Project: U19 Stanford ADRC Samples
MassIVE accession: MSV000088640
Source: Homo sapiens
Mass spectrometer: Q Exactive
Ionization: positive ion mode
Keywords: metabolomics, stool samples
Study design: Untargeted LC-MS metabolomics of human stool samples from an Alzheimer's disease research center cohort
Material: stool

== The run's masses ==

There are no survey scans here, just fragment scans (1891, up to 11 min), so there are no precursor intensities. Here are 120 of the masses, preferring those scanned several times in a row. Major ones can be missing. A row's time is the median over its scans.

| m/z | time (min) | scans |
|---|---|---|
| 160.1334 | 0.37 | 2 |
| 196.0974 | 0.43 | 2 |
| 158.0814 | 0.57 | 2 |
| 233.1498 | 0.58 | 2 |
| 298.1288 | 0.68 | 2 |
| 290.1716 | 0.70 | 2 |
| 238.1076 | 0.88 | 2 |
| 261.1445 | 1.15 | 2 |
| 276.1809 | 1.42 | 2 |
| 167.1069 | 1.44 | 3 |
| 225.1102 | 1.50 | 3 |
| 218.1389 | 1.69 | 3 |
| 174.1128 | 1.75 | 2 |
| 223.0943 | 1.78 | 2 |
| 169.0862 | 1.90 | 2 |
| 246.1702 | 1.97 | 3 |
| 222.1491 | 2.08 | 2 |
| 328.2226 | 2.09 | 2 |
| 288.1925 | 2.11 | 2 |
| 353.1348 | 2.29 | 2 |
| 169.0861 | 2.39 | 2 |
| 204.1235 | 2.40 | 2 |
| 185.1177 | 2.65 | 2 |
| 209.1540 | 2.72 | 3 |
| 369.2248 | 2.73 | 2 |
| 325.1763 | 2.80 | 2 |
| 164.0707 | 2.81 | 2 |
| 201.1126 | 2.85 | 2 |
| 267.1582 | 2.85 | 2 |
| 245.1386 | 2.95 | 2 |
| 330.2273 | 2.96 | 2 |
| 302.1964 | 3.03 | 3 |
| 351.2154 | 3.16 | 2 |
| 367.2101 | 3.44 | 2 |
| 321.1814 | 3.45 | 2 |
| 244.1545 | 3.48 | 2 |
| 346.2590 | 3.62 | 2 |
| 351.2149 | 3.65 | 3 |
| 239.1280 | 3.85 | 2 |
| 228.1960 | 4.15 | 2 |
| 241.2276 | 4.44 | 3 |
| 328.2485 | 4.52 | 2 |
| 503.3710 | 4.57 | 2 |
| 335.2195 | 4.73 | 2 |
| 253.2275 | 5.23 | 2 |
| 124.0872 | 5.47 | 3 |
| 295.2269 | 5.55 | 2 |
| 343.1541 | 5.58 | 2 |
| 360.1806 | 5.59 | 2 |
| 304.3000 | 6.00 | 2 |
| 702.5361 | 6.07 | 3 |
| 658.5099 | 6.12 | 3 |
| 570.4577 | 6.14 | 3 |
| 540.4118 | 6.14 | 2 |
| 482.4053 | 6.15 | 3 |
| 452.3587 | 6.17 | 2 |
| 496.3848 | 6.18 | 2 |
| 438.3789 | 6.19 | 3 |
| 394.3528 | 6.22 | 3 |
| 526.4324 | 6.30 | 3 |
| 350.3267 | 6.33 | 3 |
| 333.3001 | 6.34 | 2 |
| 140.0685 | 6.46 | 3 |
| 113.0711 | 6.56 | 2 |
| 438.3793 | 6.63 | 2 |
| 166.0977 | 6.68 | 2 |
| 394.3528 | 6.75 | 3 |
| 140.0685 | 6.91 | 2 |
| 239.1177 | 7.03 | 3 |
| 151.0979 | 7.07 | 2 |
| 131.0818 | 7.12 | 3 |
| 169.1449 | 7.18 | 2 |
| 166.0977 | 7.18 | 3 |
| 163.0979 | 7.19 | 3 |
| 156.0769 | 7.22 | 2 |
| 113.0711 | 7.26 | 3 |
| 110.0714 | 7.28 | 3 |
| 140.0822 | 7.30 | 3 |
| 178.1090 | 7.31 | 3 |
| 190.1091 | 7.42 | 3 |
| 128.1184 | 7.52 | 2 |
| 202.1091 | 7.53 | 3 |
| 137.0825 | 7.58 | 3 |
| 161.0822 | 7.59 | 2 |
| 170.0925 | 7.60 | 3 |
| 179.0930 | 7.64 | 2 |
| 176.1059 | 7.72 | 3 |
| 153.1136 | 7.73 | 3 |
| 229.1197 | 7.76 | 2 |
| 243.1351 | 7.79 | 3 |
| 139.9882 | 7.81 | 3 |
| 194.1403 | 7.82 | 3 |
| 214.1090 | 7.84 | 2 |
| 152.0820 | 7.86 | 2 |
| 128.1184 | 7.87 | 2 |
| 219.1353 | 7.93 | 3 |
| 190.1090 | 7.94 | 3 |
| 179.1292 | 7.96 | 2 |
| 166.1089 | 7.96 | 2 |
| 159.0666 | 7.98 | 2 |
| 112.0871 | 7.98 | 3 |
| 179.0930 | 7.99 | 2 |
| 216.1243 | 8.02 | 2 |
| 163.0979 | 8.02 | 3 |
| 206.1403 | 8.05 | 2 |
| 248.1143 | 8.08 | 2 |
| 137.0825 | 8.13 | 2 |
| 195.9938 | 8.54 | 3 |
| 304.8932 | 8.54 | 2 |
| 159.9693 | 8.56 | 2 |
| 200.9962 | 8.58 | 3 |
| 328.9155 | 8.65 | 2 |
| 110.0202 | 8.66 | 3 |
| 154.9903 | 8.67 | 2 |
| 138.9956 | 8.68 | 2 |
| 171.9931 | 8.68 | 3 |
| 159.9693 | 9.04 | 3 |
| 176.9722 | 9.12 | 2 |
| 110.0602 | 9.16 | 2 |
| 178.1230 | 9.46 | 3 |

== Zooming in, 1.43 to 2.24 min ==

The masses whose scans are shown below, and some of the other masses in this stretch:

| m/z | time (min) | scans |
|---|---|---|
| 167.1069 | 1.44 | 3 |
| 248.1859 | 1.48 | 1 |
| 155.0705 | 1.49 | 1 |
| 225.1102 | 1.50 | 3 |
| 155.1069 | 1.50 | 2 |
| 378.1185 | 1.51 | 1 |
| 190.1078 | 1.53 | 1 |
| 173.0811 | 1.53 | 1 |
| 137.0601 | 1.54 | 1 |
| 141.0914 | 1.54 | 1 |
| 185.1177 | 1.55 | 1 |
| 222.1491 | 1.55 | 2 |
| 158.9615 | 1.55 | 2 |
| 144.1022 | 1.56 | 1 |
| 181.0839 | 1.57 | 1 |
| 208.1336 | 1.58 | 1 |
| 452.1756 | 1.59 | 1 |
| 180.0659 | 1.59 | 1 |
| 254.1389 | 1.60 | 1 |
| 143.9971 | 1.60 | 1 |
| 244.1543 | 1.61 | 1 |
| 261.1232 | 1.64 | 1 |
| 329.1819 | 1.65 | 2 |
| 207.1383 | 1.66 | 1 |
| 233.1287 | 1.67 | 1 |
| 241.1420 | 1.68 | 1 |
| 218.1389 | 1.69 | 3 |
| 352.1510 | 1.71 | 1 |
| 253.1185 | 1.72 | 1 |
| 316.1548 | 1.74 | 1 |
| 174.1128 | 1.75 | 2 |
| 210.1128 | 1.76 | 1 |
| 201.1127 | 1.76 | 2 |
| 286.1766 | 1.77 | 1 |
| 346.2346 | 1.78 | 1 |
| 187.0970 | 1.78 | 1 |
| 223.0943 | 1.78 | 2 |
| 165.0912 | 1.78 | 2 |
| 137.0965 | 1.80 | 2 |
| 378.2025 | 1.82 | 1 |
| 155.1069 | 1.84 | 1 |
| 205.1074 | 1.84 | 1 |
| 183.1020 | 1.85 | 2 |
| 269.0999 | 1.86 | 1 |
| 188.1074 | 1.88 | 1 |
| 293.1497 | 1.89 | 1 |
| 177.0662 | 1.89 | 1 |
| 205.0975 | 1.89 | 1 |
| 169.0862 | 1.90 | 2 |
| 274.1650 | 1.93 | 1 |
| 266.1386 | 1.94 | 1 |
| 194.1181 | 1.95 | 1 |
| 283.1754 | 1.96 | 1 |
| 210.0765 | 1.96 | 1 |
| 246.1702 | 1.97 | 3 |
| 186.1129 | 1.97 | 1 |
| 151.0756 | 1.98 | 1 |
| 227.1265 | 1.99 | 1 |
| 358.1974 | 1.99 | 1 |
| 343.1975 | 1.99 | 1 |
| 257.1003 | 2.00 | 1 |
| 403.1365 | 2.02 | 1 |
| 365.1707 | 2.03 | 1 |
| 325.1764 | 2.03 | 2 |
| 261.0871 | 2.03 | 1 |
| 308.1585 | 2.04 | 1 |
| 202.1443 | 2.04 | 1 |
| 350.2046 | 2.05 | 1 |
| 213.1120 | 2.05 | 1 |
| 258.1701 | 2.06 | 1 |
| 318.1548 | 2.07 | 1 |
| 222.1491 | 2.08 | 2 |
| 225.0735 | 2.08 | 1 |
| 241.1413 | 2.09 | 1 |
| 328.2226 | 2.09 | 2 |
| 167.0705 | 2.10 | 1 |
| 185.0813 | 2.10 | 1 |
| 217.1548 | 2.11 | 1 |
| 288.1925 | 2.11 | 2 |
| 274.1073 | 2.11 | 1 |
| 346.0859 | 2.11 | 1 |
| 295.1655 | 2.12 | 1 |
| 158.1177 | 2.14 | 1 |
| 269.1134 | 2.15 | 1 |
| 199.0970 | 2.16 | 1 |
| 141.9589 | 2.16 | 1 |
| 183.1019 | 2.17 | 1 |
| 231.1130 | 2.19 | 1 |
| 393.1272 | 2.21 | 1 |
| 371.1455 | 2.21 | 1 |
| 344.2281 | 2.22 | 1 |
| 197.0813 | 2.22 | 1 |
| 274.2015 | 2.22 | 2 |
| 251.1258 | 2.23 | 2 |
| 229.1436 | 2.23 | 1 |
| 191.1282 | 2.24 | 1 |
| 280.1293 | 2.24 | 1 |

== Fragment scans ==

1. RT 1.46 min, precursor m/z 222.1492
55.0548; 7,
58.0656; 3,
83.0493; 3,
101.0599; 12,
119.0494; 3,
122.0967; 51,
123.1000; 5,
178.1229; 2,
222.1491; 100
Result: Composition C13H20NO2+; not identified further.
Annotated peaks: 55.0548: C4H7+ loss of C9H13NO2 | 58.0656: C3H8N+ loss of C10H12O2 | 83.0493: C5H7O+ loss of C8H13NO | 101.0599: C5H9O2+ loss of C8H11N | 119.0494: C8H7O+ loss of C5H13NO | 122.0967: C8H12N+ loss of C5H8O2 | 178.1229: C11H16NO+ loss of C2H4O | 222.1491: precursor

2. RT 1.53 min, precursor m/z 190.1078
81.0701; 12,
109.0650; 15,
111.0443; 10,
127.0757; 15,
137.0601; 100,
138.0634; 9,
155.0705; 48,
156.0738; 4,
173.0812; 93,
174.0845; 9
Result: Composition C8H16NO4+; not identified further.
Annotated peaks: 81.0701: C6H9+ loss of C2H7NO4 | 109.0650: C7H9O+ | 111.0443: C6H7O2+ | 127.0757: C7H11O2+ loss of CH5NO2 | 137.0601: C8H9O2+ loss of 2 H2O + NH3 | 155.0705: C8H11O3+ loss of H2O + NH3 | 173.0812: C8H13O4+ loss of NH3

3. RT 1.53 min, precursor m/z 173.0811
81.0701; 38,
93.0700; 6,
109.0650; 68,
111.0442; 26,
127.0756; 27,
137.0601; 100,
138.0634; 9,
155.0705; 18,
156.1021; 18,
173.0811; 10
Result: Composition C8H13O4+; not identified further.
Annotated peaks: 81.0701: C6H9+ loss of C2H4O4 | 93.0700: C7H9+ loss of CH4O4 | 109.0650: C7H9O+ loss of CH2O2 + H2O | 111.0442: C6H7O2+ loss of C2H6O2 | 127.0756: C7H11O2+ loss of CH2O2 | 137.0601: C8H9O2+ loss of 2 H2O | 155.0705: C8H11O3+ loss of H2O | 173.0811: precursor

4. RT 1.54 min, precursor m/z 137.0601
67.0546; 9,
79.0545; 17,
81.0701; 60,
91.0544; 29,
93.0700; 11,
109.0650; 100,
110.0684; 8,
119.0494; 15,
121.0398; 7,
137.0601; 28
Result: Level 3: related to the [M+H]+ ion of 4-Methylcatechol, Cc1ccc(O)c(O)c1, with +C (+12.0000 Da). Ion C8H9O2+, neutral C8H8O2. Treat the relationship as a lead only.
Annotated peaks: 67.0546: C5H7+ loss of C3H2O2 | 79.0545: C6H7+ loss of C2H2O2 | 81.0701: C6H9+ loss of C2O2 | 91.0544: C7H7+ loss of CH2O2 | 93.0700: C7H9+ loss of CO2 | 109.0650: C7H9O+ loss of CO | 119.0494: C8H7O+ loss of H2O | 137.0601: precursor

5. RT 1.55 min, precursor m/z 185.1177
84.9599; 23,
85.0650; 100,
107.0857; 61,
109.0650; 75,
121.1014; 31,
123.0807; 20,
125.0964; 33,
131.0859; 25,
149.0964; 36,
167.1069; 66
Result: Composition C10H17O3+; not identified further.
Annotated peaks: 85.0650: C5H9O+ loss of C5H8O2 | 107.0857: C8H11+ loss of C2H6O3 | 109.0650: C7H9O+ loss of C3H8O2 | 121.1014: C9H13+ loss of CH2O2 + H2O | 123.0807: C8H11O+ loss of C2H6O2 | 125.0964: C8H13O+ loss of C2H4O2 | 131.0859: C10H11+ loss of 3 H2O | 149.0964: C10H13O+ loss of 2 H2O | 167.1069: C10H15O2+ loss of H2O

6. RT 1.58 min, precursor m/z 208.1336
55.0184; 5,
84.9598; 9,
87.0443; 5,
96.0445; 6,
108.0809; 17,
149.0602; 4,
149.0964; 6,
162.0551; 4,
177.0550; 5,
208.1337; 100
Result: Composition C12H18NO2+; not identified further.
Annotated peaks: 55.0184: C3H3O+ loss of C9H15NO | 87.0443: C4H7O2+ loss of C8H11N | 96.0445: C5H6NO+ loss of C7H12O | 108.0809: C7H10N+ loss of C5H8O2 | 149.0602: C9H9O2+ loss of C3H9N | 149.0964: C10H13O+ loss of C2H5NO | 208.1337: precursor

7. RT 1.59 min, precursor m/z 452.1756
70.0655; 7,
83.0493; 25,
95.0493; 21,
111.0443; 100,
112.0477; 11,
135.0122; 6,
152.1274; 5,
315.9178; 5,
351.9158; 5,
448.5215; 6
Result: By mass alone: 111.0443 C6H7O2+, 95.0493 C6H7O+, 83.0493 C5H7O+, 70.0655 C4H8N+.

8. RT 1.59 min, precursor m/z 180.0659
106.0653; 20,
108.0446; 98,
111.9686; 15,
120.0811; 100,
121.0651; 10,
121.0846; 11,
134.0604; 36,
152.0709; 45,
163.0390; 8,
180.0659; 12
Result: Composition C9H10NO3+; not identified further.
Annotated peaks: 106.0653: C7H8N+ loss of C2H2O3 | 108.0446: C6H6NO+ loss of C3H4O2 | 121.0651: C8H9O+ loss of CHNO2 | 134.0604: C8H8NO+ loss of CH2O2 | 152.0709: C8H10NO2+ loss of CO | 163.0390: C9H7O3+ loss of NH3 | 180.0659: precursor
Chance of each structure: 0.12 2-[2-formyl-5-(hydroxymethyl)pyrrol-1-yl]propanoic acid, CC(C(=O)O)n1c(C=O)ccc1CO as [M+H-H2O]+ (in silico) | 0.08 CC1C(=O)OCc2ccc(C=O)n21 as [M+H]+ | 0.80 none of these

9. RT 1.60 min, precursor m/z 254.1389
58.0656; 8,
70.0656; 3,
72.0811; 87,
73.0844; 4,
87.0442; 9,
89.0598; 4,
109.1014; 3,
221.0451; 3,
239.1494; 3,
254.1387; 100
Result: Composition C13H20NO4+; not identified further.
Annotated peaks: 58.0656: C3H8N+ loss of C10H12O4 | 72.0811: C4H10N+ loss of C9H10O4 | 87.0442: C4H7O2+ loss of C9H13NO2 | 89.0598: C4H9O2+ loss of C9H11NO2 | 254.1387: precursor
Chance of each structure for C13H19NO4 [M+H]+: 0.10 4-[2-(dimethylamino)ethoxy]-3,5-dimethoxybenzaldehyde, COc1cc(C=O)cc(OC)c1OCCN(C)C | 0.90 none of these

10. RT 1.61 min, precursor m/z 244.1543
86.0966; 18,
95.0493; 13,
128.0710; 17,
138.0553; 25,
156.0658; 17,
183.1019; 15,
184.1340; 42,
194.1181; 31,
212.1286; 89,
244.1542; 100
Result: Composition C12H22NO4+; not identified further.
Annotated peaks: 86.0966: C5H12N+ loss of C7H10O4 | 95.0493: C6H7O+ loss of C6H15NO3 | 128.0710: C6H10NO2+ loss of C6H12O2 | 156.0658: C7H10NO3+ loss of C5H12O | 183.1019: C10H15O3+ loss of C2H7NO | 184.1340: C10H18NO2+ loss of C2H4O2 | 194.1181: C11H16NO2+ | 212.1286: C11H18NO3+ loss of CH4O | 244.1542: precursor

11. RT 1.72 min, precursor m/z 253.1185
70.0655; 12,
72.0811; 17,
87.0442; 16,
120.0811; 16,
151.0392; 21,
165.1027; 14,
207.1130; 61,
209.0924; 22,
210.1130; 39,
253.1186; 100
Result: C12H17N2O4+; most likely C12H16N2O4 as [M+H]+. No structure assigned.
Annotated peaks: 70.0655: C4H8N+ loss of C8H9NO4 | 72.0811: C4H10N+ loss of C8H7NO4 | 87.0442: C4H7O2+ loss of C8H10N2O2 | 120.0811: C8H10N+ loss of C4H7NO4 | 151.0392: C8H7O3+ loss of C4H10N2O | 165.1027: C9H13N2O+ loss of C3H4O3 | 207.1130: C11H15N2O2+ loss of CH2O2 | 209.0924: C10H13N2O3+ loss of C2H4O | 210.1130: C11H16NO3+ loss of HNCO | 253.1186: precursor

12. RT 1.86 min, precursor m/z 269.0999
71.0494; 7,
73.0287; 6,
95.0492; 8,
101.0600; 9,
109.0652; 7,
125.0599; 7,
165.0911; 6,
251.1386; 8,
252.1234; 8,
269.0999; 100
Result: Composition C11H18NaO6+; not identified further. This ion alone may not settle the call.
Annotated peaks: 71.0494: C4H7O+ loss of C7H11NaO5 | 73.0287: C3H5O2+ loss of C8H13NaO4 | 95.0492: C6H7O+ loss of C5H11NaO5 | 101.0600: C5H9O2+ loss of C6H9NaO4 | 109.0652: C7H9O+ loss of C4H9NaO5 | 125.0599: C7H9O2+ loss of C4H9NaO4 | 165.0911: C10H13O2+ | 269.0999: precursor

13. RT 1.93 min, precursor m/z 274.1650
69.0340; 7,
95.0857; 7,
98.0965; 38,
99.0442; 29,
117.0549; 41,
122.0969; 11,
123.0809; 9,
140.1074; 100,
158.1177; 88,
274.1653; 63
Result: C13H24NO5+; most likely C13H23NO5 as [M+H]+. No structure assigned.
Annotated peaks: 69.0340: C4H5O+ | 95.0857: C7H11+ loss of C6H13NO5 | 98.0965: C6H12N+ loss of C7H12O5 | 99.0442: C5H7O2+ loss of C8H17NO3 | 117.0549: C5H9O3+ loss of C8H15NO2 | 122.0969: C8H12N+ loss of C5H12O5 | 123.0809: C8H11O+ loss of C5H13NO4 | 140.1074: C8H14NO+ loss of C5H10O4 | 158.1177: C8H16NO2+ loss of C5H8O3 | 274.1653: precursor

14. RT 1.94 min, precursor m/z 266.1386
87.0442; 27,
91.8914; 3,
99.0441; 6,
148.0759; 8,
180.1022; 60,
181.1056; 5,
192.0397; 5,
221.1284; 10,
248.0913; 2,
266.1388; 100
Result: Composition C14H20NO4+; not identified further.
Annotated peaks: 87.0442: C4H7O2+ loss of C10H13NO2 | 99.0441: C5H7O2+ loss of C9H13NO2 | 148.0759: C9H10NO+ loss of C5H10O3 | 180.1022: C10H14NO2+ loss of C4H6O2 | 266.1388: precursor

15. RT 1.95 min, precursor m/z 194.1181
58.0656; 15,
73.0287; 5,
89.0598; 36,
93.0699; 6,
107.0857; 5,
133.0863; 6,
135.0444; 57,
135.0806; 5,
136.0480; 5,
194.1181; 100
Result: C11H16NO2+; most likely C11H15NO2 as [M+H]+. No structure assigned.
Annotated peaks: 58.0656: C3H8N+ loss of C8H8O2 | 73.0287: C3H5O2+ loss of C8H11N | 93.0699: C7H9+ loss of C4H7NO2 | 107.0857: C8H11+ loss of C3H5NO2 | 135.0444: C8H7O2+ loss of C3H9N | 135.0806: C9H11O+ loss of C2H5NO | 194.1181: precursor

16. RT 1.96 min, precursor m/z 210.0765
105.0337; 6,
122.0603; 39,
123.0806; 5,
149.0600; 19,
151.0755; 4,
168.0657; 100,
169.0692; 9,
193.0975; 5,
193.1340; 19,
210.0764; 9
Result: C10H12NO4+; most likely C10H11NO4 as [M+H]+. No structure assigned.
Annotated peaks: 105.0337: C7H5O+ loss of C3H7NO3 | 122.0603: C7H8NO+ loss of C3H4O3 | 123.0806: C8H11O+ loss of C2HNO3 | 149.0600: C9H9O2+ loss of CH3NO2 | 168.0657: C8H10NO3+ loss of C2H2O | 210.0764: precursor

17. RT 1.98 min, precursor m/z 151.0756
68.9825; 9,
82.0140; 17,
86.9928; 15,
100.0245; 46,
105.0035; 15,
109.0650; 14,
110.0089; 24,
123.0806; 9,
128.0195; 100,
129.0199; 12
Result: Composition C9H11O2+; not identified further. Much of the strong signal is not assigned to this ion.

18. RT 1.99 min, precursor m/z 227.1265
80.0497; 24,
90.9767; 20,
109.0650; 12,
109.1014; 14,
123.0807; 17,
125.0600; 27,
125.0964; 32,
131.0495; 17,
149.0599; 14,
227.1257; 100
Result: By mass alone: 125.0964 C8H13O+, 125.0600 C7H9O2+, 123.0807 C8H11O+, 109.1014 C8H13+, 109.0650 C7H9O+, 80.0497 C5H6N+.

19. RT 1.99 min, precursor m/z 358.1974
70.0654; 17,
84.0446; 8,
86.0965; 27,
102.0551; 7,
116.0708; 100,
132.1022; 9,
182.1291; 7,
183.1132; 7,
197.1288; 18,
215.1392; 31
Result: [M+H]+ of C16H27N3O6; a weak lead is Glu-Leu-Pro, CC(C)CC(NC(=O)C(N)CCC(=O)O)C(=O)N1CCCC1C(=O)O or something close to it. Class: Carboxylic acids and derivatives.
Annotated peaks: 70.0654: C4H8N+ | 84.0446: C4H6NO+ | 86.0965: C5H12N+ | 102.0551: C4H8NO2+ | 116.0708: C5H10NO2+ | 132.1022: C6H14NO2+ | 182.1291: C9H16N3O+ loss of C7H12O5 | 183.1132: C9H15N2O2+ loss of C7H13NO4 | 197.1288: C10H17N2O2+ loss of C6H11NO4 | 215.1392: C10H19N2O3+ loss of C6H9NO3
Chance of each structure for C16H27N3O6 [M+H]+: 0.40 Glu-Leu-Pro, CC(C)CC(NC(=O)C(N)CCC(=O)O)C(=O)N1CCCC1C(=O)O | 0.05 Glu-Ile-Pro, CCC(C)C(NC(=O)C(N)CCC(=O)O)C(=O)N1CCCC1C(=O)O | 0.55 none of these

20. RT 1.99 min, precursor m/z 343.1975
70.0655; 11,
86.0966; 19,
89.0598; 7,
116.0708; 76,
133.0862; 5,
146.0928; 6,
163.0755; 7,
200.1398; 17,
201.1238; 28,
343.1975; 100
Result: C15H27N4O5+; most likely C15H26N4O5 as [M+H]+. No structure assigned.
Annotated peaks: 70.0655: C4H8N+ | 86.0966: C5H12N+ | 89.0598: C4H9O2+ | 116.0708: C5H10NO2+ | 133.0862: C6H13O3+ | 146.0928: C5H12N3O2+ loss of C10H15NO3 | 163.0755: C10H11O2+ loss of C5H16N4O3 | 200.1398: C9H18N3O2+ loss of C6H9NO3 | 201.1238: C9H17N2O3+ loss of C6H10N2O2 | 343.1975: precursor

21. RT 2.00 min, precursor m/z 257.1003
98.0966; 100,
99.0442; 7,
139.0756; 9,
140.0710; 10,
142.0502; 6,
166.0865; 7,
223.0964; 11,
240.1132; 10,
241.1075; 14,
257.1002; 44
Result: By mass alone: 140.0710 C7H10NO2+, 99.0442 C5H7O2+, 98.0966 C6H12N+.

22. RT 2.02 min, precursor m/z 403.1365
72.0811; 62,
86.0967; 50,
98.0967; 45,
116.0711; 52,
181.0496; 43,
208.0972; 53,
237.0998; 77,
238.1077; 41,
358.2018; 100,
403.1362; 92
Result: By mass alone: 116.0711 C5H10NO2+, 98.0967 C6H12N+, 86.0967 C5H12N+, 72.0811 C4H10N+.

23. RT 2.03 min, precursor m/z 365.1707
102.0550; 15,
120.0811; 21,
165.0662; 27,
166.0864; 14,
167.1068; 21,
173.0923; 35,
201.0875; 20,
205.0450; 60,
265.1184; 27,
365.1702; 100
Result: Tentative composition C18H25N2O6+.
Annotated peaks: 102.0550: C4H8NO2+ | 120.0811: C8H10N+ | 165.0662: C8H9N2O2+ | 166.0864: C9H12NO2+ loss of C9H13NO4 | 167.1068: C10H15O2+ loss of C8H10N2O4 | 173.0923: C7H13N2O3+ loss of C11H12O3 | 201.0875: C8H13N2O4+ loss of C10H12O2 | 205.0450: C6H9N2O6+ loss of C12H16 | 265.1184: C13H17N2O4+ loss of C5H8O2 | 365.1702: precursor

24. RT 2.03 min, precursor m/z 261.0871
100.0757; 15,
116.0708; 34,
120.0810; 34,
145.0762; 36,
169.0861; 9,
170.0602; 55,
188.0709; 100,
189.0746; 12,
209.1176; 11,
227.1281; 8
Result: C13H13N2O4+; most likely C13H12N2O4 as [M+H]+. No structure assigned.
Annotated peaks: 120.0810: C8H10N+ loss of C5H3NO4 | 145.0762: C9H9N2+ loss of C4H4O4 | 170.0602: C11H8NO+ loss of C2H5NO3 | 188.0709: C11H10NO2+ loss of C2H3NO2
Chance of each structure for C13H12N2O4 [M+H]+: 0.49 O=C(O)C1Cc2c([nH]c3ccccc23)C(C(=O)O)N1 | 0.51 none of these

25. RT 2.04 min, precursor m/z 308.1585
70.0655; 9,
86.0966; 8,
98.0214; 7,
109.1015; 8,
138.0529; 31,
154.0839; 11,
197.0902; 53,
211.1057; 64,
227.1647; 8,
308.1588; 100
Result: C13H23N3NaO4+; most likely C13H23N3O4 as [M+Na]+. No structure assigned.
Annotated peaks: 70.0655: C4H8N+ | 86.0966: C5H12N+ | 98.0214: C2H5NNaO2+ | 109.1015: C8H13+ loss of C5H10N3NaO4 | 138.0529: C5H9NNaO2+ loss of C8H14N2O2 | 154.0839: C6H13NNaO2+ loss of C7H10N2O2 | 197.0902: C7H14N2NaO3+ loss of C6H9NO | 211.1057: C8H16N2NaO3+ loss of C5H7NO | 308.1588: precursor

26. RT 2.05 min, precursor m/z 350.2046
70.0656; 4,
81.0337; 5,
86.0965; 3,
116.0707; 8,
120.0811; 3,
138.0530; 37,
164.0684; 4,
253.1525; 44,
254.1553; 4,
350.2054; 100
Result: C16H29N3NaO4+; most likely C16H29N3O4 as [M+Na]+. No structure assigned. Class: Carboxylic acids and derivatives.
Annotated peaks: 70.0656: C4H8N+ | 81.0337: C5H5O+ | 86.0965: C5H12N+ | 116.0707: C5H10NO2+ | 120.0811: C8H10N+ | 138.0530: C5H9NNaO2+ | 164.0684: C7H11NNaO2+ loss of C9H18N2O2 | 253.1525: C11H22N2NaO3+ loss of C5H7NO | 350.2054: precursor
Chance of each structure for C16H29N3O4 [M+Na]+: 0.22 Val-Leu-Pro, CC(C)CC(NC(=O)C(N)C(C)C)C(=O)N1CCCC1C(=O)O | 0.14 Val-Ile-Pro, CCC(C)C(NC(=O)C(N)C(C)C)C(=O)N1CCCC1C(=O)O | 0.64 none of these

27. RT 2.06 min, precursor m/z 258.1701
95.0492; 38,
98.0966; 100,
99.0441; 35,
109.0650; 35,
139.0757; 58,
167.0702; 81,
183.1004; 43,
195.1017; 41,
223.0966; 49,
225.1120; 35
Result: Tentative composition C13H24NO4+.
Annotated peaks: 95.0492: C6H7O+ loss of C7H17NO3 | 98.0966: C6H12N+ loss of C7H12O4 | 99.0441: C5H7O2+ loss of C8H17NO2 | 109.0650: C7H9O+ loss of C6H15NO3 | 139.0757: C8H11O2+ loss of C5H13NO2 | 195.1017: C11H15O3+

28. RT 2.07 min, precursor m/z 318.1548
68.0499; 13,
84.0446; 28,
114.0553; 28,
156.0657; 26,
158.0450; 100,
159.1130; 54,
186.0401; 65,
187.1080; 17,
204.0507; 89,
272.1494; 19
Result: Tentative composition C14H24NO7+.
Annotated peaks: 68.0499: C4H6N+ | 84.0446: C4H6NO+ | 114.0553: C5H8NO2+ | 156.0657: C7H10NO3+ loss of C7H14O4 | 158.0450: C6H8NO4+ loss of C8H16O3 | 186.0401: C7H8NO5+ loss of C7H16O2 | 204.0507: C7H10NO6+ loss of C7H14O | 272.1494: C13H22NO5+ loss of CH2O2

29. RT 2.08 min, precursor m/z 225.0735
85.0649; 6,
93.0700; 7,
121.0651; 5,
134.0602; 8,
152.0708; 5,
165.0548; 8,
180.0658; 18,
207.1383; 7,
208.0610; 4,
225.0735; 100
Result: By mass alone: 152.0708 C8H10NO2+, 93.0700 C7H9+, 85.0649 C5H9O+.

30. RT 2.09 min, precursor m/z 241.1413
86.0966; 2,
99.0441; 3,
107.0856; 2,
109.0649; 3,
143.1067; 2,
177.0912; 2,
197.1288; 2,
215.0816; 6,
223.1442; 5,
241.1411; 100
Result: By mass alone: 143.1067 C8H15O2+, 86.0966 C5H12N+.

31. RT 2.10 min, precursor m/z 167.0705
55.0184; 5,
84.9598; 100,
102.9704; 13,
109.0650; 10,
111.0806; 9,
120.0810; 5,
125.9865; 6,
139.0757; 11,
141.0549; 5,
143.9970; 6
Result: Composition C9H11O3+; not identified further. Much of the strong signal is not assigned to this ion.

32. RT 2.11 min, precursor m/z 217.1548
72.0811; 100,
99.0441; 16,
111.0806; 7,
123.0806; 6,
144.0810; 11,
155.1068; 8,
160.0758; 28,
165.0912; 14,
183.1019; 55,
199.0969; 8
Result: C10H21N2O3+; most likely C10H20N2O3 as [M+H]+. No structure assigned. Class: Carboxylic acids and derivatives.
Annotated peaks: 72.0811: C4H10N+ loss of C6H11NO3 | 99.0441: C5H7O2+ loss of C5H14N2O | 111.0806: C7H11O+ loss of C3H10N2O2 | 123.0806: C8H11O+ | 155.1068: C9H15O2+ loss of CH6N2O

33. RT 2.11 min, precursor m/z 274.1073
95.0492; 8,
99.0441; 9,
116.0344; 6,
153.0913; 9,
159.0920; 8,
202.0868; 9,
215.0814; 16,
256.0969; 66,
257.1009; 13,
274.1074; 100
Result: C15H16NO4+; most likely C15H15NO4 as [M+H]+. No structure assigned.
Annotated peaks: 95.0492: C6H7O+ loss of C9H9NO3 | 99.0441: C5H7O2+ loss of C10H9NO2 | 116.0344: C4H6NO3+ loss of C11H10O | 153.0913: C9H13O2+ loss of C6H3NO2 | 202.0868: C12H12NO2+ loss of C3H4O2 | 256.0969: C15H14NO3+ loss of H2O | 274.1074: precursor

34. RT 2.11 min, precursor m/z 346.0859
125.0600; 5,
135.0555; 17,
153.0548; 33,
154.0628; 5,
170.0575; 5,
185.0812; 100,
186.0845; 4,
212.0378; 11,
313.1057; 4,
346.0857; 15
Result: C16H16N3O4S+; most likely C16H15N3O4S as [M+H]+. No structure assigned.

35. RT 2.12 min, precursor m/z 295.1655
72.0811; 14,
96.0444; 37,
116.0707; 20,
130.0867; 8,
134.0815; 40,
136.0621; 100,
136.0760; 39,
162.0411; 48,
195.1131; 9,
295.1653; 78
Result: Composition C15H23N2O4+; not identified further. Class: Carboxylic acids and derivatives.
Annotated peaks: 72.0811: C4H10N+ | 96.0444: C5H6NO+ loss of C10H17NO3 | 116.0707: C5H10NO2+ loss of C10H13NO2 | 130.0867: C6H12NO2+ loss of C9H11NO2 | 134.0815: C5H12NO3+ loss of C10H11NO | 136.0760: C8H10NO+ loss of C7H13NO3 | 195.1131: C10H15N2O2+ loss of C5H8O2 | 295.1653: precursor

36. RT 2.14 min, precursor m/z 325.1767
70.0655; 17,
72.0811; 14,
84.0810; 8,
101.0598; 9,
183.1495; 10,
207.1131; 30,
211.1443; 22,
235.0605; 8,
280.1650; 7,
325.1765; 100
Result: Tentative composition C16H25N2O5+. A better scan would help confirm this.
Annotated peaks: 70.0655: C4H8N+ | 72.0811: C4H10N+ | 84.0810: C5H10N+ | 101.0598: C5H9O2+ | 183.1495: C10H19N2O+ loss of C6H6O4 | 207.1131: C11H15N2O2+ loss of C5H10O3 | 211.1443: C11H19N2O2+ loss of C5H6O3 | 325.1765: precursor

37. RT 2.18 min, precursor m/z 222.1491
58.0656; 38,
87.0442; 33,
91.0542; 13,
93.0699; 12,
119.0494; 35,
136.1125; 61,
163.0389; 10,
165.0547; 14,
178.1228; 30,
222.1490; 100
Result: Composition C13H20NO2+; not identified further.
Annotated peaks: 58.0656: C3H8N+ loss of C10H12O2 | 87.0442: C4H7O2+ loss of C9H13N | 91.0542: C7H7+ loss of C6H13NO2 | 93.0699: C7H9+ loss of C6H11NO2 | 119.0494: C8H7O+ loss of C5H13NO | 136.1125: C9H14N+ loss of C4H6O2 | 178.1228: C11H16NO+ loss of C2H4O | 222.1490: precursor

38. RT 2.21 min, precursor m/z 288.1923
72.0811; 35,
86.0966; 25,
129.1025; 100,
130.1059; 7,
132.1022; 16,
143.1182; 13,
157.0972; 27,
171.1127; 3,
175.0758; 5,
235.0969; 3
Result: C13H26N3O4+; most likely C13H25N3O4 as [M+H]+. No structure assigned. Class: Carboxylic acids and derivatives.
Annotated peaks: 72.0811: C4H10N+ | 86.0966: C5H12N+ | 129.1025: C6H13N2O+ loss of C7H13NO3 | 132.1022: C6H14NO2+ loss of C7H12N2O2 | 143.1182: C7H15N2O+ loss of C6H11NO3 | 157.0972: C7H13N2O2+ loss of C6H13NO2
Chance of each structure for C13H25N3O4 [M+H]+: 0.32 Gly-Val-Leu, CC(C)CC(NC(=O)C(NC(=O)CN)C(C)C)C(=O)O | 0.07 Gly-Val-Ile, CCC(C)C(NC(=O)C(NC(=O)CN)C(C)C)C(=O)O | 0.61 none of these

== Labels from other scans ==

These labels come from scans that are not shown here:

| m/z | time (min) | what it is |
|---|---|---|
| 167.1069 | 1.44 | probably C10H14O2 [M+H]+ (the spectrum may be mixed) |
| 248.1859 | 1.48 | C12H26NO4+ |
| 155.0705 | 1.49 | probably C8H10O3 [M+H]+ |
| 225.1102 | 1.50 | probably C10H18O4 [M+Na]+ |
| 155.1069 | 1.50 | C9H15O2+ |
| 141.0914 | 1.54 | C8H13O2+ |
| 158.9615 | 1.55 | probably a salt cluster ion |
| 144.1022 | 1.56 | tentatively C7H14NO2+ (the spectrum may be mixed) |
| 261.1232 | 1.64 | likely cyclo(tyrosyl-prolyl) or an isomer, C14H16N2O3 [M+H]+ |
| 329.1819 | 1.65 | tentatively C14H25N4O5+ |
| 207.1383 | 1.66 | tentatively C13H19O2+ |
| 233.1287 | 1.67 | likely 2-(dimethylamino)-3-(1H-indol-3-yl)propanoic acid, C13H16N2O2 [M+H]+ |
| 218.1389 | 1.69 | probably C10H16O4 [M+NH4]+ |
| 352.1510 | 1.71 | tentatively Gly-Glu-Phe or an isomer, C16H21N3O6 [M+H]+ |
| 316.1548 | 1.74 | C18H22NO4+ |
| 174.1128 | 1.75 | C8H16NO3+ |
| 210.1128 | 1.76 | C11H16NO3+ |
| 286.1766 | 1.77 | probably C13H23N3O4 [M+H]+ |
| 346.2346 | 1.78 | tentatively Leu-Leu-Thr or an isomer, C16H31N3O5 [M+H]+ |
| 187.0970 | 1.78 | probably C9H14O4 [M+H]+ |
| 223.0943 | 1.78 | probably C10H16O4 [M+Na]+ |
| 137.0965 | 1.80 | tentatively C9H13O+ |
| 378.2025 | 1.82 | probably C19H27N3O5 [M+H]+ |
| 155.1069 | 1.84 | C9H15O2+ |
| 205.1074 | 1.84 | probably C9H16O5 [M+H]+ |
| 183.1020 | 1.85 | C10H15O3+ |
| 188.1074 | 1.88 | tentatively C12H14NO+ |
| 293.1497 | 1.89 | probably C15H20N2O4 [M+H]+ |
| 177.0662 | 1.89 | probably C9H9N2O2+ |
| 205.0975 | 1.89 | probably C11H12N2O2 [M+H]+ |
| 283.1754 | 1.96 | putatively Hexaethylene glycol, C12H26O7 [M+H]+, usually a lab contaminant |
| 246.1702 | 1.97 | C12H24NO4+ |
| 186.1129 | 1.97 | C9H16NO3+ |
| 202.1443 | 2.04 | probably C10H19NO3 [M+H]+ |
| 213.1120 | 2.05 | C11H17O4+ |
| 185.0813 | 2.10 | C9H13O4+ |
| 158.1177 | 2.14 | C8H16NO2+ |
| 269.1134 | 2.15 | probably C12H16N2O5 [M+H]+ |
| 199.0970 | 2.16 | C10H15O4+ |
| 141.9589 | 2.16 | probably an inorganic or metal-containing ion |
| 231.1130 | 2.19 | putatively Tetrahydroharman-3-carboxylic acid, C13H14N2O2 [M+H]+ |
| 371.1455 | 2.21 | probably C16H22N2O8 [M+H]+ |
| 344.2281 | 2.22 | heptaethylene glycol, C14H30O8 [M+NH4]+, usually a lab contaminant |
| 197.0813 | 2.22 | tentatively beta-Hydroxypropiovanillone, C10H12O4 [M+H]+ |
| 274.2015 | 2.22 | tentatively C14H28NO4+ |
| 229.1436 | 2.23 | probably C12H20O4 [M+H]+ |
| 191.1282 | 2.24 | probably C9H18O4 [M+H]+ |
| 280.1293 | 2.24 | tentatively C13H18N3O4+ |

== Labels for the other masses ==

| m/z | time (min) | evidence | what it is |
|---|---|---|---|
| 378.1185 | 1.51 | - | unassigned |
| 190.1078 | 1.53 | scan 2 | C8H16NO4+ |
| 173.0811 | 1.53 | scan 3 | C8H13O4+ |
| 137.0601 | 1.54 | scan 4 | probably C8H8O2 [M+H]+ |
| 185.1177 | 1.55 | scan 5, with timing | probably [M+H-H2O]+ of the molecule that gives 225.1102 (C10H18O4) |
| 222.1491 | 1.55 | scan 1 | C13H20NO2+ |
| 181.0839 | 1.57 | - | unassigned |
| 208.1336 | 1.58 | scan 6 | C12H18NO2+ |
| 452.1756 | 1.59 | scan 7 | unassigned |
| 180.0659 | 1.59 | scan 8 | C9H10NO3+ |
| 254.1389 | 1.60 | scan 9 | C13H20NO4+ |
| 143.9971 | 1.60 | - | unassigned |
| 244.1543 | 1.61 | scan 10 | C12H22NO4+ |
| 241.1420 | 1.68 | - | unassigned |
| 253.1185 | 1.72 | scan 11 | probably C12H16N2O4 [M+H]+ |
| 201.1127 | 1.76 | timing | probably [M+H]+ of the molecule that gives 218.1389 (C10H16O4) |
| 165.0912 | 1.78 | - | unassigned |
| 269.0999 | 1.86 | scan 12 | probably C11H18NaO6+ |
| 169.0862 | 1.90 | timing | probably [M+H-2H2O]+ of the molecule that gives 205.1074 (C9H16O5) |
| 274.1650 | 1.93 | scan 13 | probably C13H23NO5 [M+H]+ |
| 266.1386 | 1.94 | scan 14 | C14H20NO4+ |
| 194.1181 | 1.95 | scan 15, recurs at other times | probably C11H15NO2 [M+H]+ (perhaps background, or a peak's tail) |
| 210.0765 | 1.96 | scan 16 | probably C10H11NO4 [M+H]+ |
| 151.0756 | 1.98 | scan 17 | probably C9H11O2+ (the spectrum may be mixed) |
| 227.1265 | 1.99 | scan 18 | unassigned |
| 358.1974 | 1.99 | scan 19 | tentatively Glu-Leu-Pro or an isomer, C16H27N3O6 [M+H]+ |
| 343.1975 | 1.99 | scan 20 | probably C15H26N4O5 [M+H]+ |
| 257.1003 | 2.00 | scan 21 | unassigned |
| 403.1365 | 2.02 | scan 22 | unassigned |
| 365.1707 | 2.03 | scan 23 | tentatively C18H25N2O6+ |
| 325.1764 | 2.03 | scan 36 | tentatively C16H25N2O5+ |
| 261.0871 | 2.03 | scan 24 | probably C13H12N2O4 [M+H]+ |
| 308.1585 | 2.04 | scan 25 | probably C13H23N3O4 [M+Na]+ |
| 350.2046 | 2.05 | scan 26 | probably C16H29N3O4 [M+Na]+ |
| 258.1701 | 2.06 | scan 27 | tentatively C13H24NO4+ |
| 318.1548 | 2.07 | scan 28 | tentatively C14H24NO7+ |
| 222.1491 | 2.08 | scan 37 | C13H20NO2+ |
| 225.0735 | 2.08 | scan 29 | unassigned |
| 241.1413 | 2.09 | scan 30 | unassigned |
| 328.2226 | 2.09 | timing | probably [M+H]+ of the molecule that gives 350.2046 (C16H29N3O4) |
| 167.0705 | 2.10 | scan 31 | probably C9H11O3+ (the spectrum may be mixed) |
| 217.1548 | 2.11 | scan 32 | probably C10H20N2O3 [M+H]+ |
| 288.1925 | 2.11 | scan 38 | probably C13H25N3O4 [M+H]+ |
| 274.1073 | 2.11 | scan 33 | probably C15H15NO4 [M+H]+ |
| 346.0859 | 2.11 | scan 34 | probably C16H15N3O4S [M+H]+ |
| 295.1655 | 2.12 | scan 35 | C15H23N2O4+ |
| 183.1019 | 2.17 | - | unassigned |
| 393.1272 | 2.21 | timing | probably [M+Na]+ of the molecule that gives 371.1455 (C16H22N2O8) |
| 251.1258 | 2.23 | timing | probably [M+Na]+ of the molecule that gives 229.1436 (C12H20O4) |

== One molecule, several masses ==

- At 1.50 min, 2 masses probably come from one molecule, C10H18O4: 225.1102 [M+Na]+ and 185.1177 [M+H-H2O]+.
- At 1.69 min, 2 masses probably come from one molecule, C10H16O4: 218.1389 [M+NH4]+ and 201.1127 [M+H]+.
- At 1.84 min, 2 masses probably come from one molecule, C9H16O5: 205.1074 [M+H]+ and 169.0862 [M+H-2H2O]+.
- At 2.05 min, 2 masses probably come from one molecule, C16H29N3O4: 350.2046 [M+Na]+ and 328.2226 [M+H]+.
- At 2.21 min, 2 masses probably come from one molecule, C16H22N2O8: 371.1455 [M+H]+ and 393.1272 [M+Na]+.
- At 2.23 min, 2 masses probably come from one molecule, C12H20O4: 229.1436 [M+H]+ and 251.1258 [M+Na]+.